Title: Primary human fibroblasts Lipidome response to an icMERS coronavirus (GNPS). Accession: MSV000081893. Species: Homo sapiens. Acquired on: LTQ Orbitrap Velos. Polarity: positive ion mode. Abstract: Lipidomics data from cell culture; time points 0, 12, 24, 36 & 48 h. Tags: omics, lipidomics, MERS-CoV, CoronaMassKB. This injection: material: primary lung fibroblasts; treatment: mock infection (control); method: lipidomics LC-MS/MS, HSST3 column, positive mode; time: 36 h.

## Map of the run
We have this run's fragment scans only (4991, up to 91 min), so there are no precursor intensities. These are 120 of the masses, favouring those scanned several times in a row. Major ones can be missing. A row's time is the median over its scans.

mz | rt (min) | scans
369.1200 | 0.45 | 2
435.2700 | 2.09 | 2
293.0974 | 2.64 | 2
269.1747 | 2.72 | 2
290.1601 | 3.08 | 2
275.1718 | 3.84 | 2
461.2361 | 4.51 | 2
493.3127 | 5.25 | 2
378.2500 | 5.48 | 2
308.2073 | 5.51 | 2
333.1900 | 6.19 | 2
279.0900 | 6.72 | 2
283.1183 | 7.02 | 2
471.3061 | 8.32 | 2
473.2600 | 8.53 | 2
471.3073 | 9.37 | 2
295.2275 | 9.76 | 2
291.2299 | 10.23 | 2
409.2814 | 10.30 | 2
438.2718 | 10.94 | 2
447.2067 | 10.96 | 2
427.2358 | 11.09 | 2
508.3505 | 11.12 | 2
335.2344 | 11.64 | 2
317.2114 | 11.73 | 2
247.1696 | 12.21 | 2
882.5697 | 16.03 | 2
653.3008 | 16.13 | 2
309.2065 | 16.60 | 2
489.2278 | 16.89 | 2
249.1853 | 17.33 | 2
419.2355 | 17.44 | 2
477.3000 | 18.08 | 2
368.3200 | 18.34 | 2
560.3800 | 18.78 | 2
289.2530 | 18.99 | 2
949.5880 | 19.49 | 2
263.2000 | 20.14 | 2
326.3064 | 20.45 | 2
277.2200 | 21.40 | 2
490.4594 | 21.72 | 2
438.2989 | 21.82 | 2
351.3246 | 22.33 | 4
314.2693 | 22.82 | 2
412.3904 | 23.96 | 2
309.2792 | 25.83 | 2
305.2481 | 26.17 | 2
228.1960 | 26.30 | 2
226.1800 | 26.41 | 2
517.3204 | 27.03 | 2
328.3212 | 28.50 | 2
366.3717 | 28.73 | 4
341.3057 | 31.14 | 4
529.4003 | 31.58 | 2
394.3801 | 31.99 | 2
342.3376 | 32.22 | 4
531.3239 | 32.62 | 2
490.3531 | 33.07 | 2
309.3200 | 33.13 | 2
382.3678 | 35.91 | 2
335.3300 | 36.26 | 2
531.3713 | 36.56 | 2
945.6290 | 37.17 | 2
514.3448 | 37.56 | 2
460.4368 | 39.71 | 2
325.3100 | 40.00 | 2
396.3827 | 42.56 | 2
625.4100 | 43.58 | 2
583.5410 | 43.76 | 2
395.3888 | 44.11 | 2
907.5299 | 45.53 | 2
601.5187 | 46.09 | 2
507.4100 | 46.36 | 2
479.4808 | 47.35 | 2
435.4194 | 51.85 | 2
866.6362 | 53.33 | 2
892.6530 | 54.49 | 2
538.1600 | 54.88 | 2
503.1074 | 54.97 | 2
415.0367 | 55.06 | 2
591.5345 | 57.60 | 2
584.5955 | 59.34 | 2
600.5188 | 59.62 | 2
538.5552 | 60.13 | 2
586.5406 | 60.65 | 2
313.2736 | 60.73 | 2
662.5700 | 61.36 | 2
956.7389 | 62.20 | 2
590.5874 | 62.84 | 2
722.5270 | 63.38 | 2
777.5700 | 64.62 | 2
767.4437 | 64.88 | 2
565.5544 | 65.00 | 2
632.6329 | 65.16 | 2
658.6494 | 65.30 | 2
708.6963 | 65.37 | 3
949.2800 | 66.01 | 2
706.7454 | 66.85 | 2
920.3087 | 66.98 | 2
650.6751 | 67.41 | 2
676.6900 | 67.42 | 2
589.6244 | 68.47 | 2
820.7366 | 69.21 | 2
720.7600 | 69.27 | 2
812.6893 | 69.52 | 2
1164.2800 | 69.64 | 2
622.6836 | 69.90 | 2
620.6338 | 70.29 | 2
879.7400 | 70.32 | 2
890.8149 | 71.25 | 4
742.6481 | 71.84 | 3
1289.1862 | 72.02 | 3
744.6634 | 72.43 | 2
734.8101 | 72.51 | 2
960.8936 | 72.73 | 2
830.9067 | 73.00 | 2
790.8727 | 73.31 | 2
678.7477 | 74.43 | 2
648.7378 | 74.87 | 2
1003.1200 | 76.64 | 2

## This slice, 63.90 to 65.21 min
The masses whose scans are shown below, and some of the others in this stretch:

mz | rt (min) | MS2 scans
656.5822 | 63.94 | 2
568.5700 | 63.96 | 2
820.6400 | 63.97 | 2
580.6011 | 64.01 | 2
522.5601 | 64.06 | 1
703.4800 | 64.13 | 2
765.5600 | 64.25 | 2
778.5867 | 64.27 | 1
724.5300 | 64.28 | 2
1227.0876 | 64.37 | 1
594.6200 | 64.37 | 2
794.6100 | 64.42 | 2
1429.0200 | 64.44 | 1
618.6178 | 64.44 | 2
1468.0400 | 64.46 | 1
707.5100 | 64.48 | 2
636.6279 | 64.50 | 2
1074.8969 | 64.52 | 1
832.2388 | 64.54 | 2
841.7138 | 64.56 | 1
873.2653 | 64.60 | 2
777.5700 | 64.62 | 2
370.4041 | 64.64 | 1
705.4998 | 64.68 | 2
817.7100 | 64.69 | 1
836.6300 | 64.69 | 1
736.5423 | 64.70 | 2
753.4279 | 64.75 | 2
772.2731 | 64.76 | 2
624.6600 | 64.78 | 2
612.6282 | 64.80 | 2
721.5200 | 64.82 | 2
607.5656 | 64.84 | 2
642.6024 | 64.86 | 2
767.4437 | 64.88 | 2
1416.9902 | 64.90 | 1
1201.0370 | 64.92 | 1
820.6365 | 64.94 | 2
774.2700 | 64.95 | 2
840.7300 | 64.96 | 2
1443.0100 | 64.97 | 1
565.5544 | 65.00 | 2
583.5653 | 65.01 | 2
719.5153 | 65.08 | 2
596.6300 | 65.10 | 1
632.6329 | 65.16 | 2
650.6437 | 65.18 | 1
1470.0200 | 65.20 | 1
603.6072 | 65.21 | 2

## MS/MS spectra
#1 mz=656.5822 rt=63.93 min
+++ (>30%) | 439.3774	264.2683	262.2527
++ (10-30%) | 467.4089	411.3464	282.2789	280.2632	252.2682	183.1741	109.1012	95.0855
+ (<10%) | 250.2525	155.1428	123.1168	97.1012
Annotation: Composition C39H78NO6+; not identified further. Class: Glycerolipids.
Annotated peaks:
  95.0855 C7H11+
  97.1012 C7H13+
  109.1012 C8H13+
  123.1168 C9H15+
  155.1428 C10H19O+
  183.1741 C12H23O+
  250.2525 C17H32N+
  252.2682 C17H34N+
  262.2527 C18H32N+
  264.2683 C18H34N+
  280.2632 C18H34NO+
  282.2789 C18H36NO+
  411.3464 C25H47O4+
  439.3774 C27H51O4+
  467.4089 C29H55O4+

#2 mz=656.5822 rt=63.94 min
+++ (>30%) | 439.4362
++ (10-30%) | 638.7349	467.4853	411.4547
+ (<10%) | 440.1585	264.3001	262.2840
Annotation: Composition C39H78NO6+; not identified further. A better scan would help confirm this.
Annotated peaks:
  411.4547 C28H59O+
  467.4853 C31H63O2+

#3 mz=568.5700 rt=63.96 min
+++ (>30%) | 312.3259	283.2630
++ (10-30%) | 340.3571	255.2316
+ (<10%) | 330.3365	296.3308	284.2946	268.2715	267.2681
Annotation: Composition C36H74NO3+; not identified further.
Annotated peaks:
  255.2316 C16H31O2+
  267.2681 C18H35O+
  283.2630 C18H35O2+
  284.2946 C18H38NO+
  296.3308 C20H42N+
  312.3259 C20H42NO+
  330.3365 C20H44NO2+
  340.3571 C22H46NO+

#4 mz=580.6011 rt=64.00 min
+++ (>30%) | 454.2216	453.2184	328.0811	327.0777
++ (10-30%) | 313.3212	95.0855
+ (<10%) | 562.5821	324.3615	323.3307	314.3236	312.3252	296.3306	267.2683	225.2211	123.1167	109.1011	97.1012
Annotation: Ion formula probably C38H78NO2+. A better scan would help confirm this. Some main peaks are unassigned, so the spectrum may be mixed.

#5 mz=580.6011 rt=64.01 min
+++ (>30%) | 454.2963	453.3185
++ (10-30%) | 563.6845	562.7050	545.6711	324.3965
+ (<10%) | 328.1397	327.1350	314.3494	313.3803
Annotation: Ion formula probably C38H78NO2+. A better scan would help confirm this. Some main peaks are unassigned, so the spectrum may be mixed.

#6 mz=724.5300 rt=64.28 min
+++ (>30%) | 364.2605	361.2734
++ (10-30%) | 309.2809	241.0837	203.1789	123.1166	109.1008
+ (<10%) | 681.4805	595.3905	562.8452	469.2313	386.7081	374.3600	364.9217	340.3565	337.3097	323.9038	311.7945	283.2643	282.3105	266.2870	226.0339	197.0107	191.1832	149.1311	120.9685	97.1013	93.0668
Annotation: Composition C41H75NO7P+; not identified further.
Annotated peaks:
  97.1013 C7H13+
  109.1008 C8H13+
  120.9685 C2H2O4P+
  123.1166 C9H15+
  203.1789 C15H23+
  241.0837 C8H18O6P+
  283.2643 C18H35O2+
  309.2809 C20H37O2+
  337.3097 C22H41O2+
  340.3565 C22H46NO+
  361.2734 C23H37O3+
  364.2605 C18H39NO4P+
  374.3600 C22H48NO3+
  681.4805 C39H70O7P+ (C2H5N lost)

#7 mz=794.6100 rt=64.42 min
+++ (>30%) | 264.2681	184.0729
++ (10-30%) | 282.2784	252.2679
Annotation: Lipid: PC O-38:5 (C46H84NO7P, [M+H]+).
Annotated peaks:
  184.0729 C5H15NO4P+
  252.2679 C17H34N+
  264.2681 C18H34N+
  282.2784 C18H36NO+

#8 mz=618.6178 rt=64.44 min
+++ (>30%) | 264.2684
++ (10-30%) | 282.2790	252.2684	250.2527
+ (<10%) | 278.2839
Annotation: Lipid: Cer 18:1;O2/23:0 (C41H81NO3, [M+H-H2O]+). Double-bond positions are not determined.
Annotated peaks:
  250.2527 C17H32N+
  252.2684 C17H34N+
  264.2684 C18H34N+
  278.2839 C19H36N+
  282.2790 C18H36NO+

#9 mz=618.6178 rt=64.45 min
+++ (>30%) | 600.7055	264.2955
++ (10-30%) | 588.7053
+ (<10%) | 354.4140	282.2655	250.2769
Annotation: Composition C41H80NO2+; not identified further. A better scan would help confirm this. Some main peaks are unassigned, so the spectrum may be mixed.

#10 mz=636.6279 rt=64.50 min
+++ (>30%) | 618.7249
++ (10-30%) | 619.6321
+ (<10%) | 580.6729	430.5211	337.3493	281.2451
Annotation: Composition C41H82NO3+; not identified further. A better scan would help confirm this.

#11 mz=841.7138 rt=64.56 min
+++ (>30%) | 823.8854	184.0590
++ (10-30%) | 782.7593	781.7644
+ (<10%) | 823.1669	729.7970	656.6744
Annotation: Ion formula probably C49H98N2O6P+. A better scan would help confirm this.

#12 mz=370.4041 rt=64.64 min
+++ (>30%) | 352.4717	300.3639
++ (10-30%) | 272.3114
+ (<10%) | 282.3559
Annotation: Ion formula probably C24H52NO+. A better scan would help confirm this.

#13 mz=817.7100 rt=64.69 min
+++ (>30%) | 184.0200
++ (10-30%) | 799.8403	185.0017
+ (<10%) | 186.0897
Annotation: Ion formula probably C47H98N2O6P+. A better scan would help confirm this.

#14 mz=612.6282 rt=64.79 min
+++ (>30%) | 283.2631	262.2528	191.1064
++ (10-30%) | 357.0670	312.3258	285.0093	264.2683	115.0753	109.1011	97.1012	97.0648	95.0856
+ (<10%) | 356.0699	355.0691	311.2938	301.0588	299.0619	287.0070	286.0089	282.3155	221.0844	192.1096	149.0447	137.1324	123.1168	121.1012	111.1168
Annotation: Formula candidates: C39H82NO3+, score 0.23. Fragments with one fitting formula: 137.1324 C10H17+, 123.1168 C9H15+, 121.1012 C9H13+, 111.1168 C8H15+, 109.1011 C8H13+, 97.1012 C7H13+, 95.0856 C7H11+.

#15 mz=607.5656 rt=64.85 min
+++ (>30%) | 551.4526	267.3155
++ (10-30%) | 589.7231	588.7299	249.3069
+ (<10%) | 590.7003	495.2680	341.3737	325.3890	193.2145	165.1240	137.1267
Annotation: Composition C39H75O4+; not identified further. A better scan would help confirm this.

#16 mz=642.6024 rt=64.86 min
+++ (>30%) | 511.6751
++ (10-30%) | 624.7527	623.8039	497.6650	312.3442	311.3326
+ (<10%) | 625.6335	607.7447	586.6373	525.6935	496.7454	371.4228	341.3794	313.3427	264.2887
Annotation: Ion formula probably C39H80NO5+.

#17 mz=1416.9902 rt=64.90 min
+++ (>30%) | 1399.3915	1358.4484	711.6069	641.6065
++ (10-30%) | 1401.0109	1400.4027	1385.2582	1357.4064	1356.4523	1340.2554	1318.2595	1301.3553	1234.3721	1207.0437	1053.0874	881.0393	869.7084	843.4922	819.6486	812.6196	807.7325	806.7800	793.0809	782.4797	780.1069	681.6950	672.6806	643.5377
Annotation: Ion formula probably C77H144NO17P2+. Some main peaks are unassigned, so the spectrum may be mixed.

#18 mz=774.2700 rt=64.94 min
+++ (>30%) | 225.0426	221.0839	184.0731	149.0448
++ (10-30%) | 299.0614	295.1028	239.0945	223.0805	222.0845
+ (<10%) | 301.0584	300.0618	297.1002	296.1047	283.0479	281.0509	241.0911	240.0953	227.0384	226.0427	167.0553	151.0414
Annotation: Likely siloxane background ion.

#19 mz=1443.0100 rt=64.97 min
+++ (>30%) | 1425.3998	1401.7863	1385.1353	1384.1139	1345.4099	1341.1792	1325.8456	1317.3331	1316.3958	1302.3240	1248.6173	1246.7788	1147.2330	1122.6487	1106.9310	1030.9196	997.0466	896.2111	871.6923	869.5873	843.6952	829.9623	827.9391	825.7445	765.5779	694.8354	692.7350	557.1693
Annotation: Ion formula probably C79H146NO17P2+. A better scan would help confirm this. Some main peaks are unassigned, so the spectrum may be mixed.

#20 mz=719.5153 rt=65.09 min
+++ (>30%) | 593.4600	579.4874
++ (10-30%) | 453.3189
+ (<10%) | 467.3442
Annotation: Ion formula probably C46H72O4P+. A better scan would help confirm this.

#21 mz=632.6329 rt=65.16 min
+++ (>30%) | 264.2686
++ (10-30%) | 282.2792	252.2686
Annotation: ceramide; Cer 18:1;O2/24:0; C42H83NO3; [M+H-H2O]+. Double-bond positions are not determined.
Annotated peaks:
  252.2686 C17H34N+
  264.2686 C18H34N+
  282.2792 C18H36NO+

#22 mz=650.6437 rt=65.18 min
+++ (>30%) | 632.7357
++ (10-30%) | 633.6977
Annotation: Composition C42H84NO3+; not identified further. A better scan would help confirm this.

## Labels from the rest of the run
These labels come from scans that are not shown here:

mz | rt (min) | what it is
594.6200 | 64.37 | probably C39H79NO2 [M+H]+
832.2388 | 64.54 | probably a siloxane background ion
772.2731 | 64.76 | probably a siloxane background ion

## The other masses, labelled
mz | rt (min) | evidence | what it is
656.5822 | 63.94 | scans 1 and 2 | C39H78NO6+
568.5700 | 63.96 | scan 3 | C36H74NO3+
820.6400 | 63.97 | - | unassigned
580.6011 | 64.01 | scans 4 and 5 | tentatively C38H78NO2+ (the spectrum may be mixed)
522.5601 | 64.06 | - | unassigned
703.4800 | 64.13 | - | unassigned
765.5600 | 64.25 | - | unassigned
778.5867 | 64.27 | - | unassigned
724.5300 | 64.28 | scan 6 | C41H75NO7P+
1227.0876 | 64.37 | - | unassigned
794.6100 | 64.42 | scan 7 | PC O-38:5, C46H84NO7P [M+H]+
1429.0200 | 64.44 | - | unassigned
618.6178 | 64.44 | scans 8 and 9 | Cer 18:1;O2/23:0, C41H81NO3 [M+H-H2O]+
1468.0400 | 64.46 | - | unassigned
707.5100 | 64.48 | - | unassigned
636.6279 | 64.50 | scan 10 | probably C41H82NO3+
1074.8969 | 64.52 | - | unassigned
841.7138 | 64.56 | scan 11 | tentatively C49H98N2O6P+
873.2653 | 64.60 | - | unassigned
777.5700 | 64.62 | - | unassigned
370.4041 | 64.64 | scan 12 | tentatively C24H52NO+
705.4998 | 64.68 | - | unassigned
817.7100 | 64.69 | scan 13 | tentatively C47H98N2O6P+
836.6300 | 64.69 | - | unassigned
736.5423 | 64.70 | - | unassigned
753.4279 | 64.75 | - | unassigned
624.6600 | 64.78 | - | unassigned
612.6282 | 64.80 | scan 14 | unassigned
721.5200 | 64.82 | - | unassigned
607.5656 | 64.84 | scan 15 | probably C39H75O4+
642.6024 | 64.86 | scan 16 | tentatively C39H80NO5+
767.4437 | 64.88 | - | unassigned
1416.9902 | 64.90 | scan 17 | tentatively C77H144NO17P2+ (the spectrum may be mixed)
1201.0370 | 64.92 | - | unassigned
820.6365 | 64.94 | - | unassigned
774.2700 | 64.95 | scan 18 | probably a siloxane background ion
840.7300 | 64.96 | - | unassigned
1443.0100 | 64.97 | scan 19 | tentatively C79H146NO17P2+ (the spectrum may be mixed)
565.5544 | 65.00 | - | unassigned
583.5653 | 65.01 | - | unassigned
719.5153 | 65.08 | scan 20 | tentatively C46H72O4P+
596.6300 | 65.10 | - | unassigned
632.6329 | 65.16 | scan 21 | Cer 18:1;O2/24:0, C42H83NO3 [M+H-H2O]+
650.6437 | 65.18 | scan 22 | probably C42H84NO3+
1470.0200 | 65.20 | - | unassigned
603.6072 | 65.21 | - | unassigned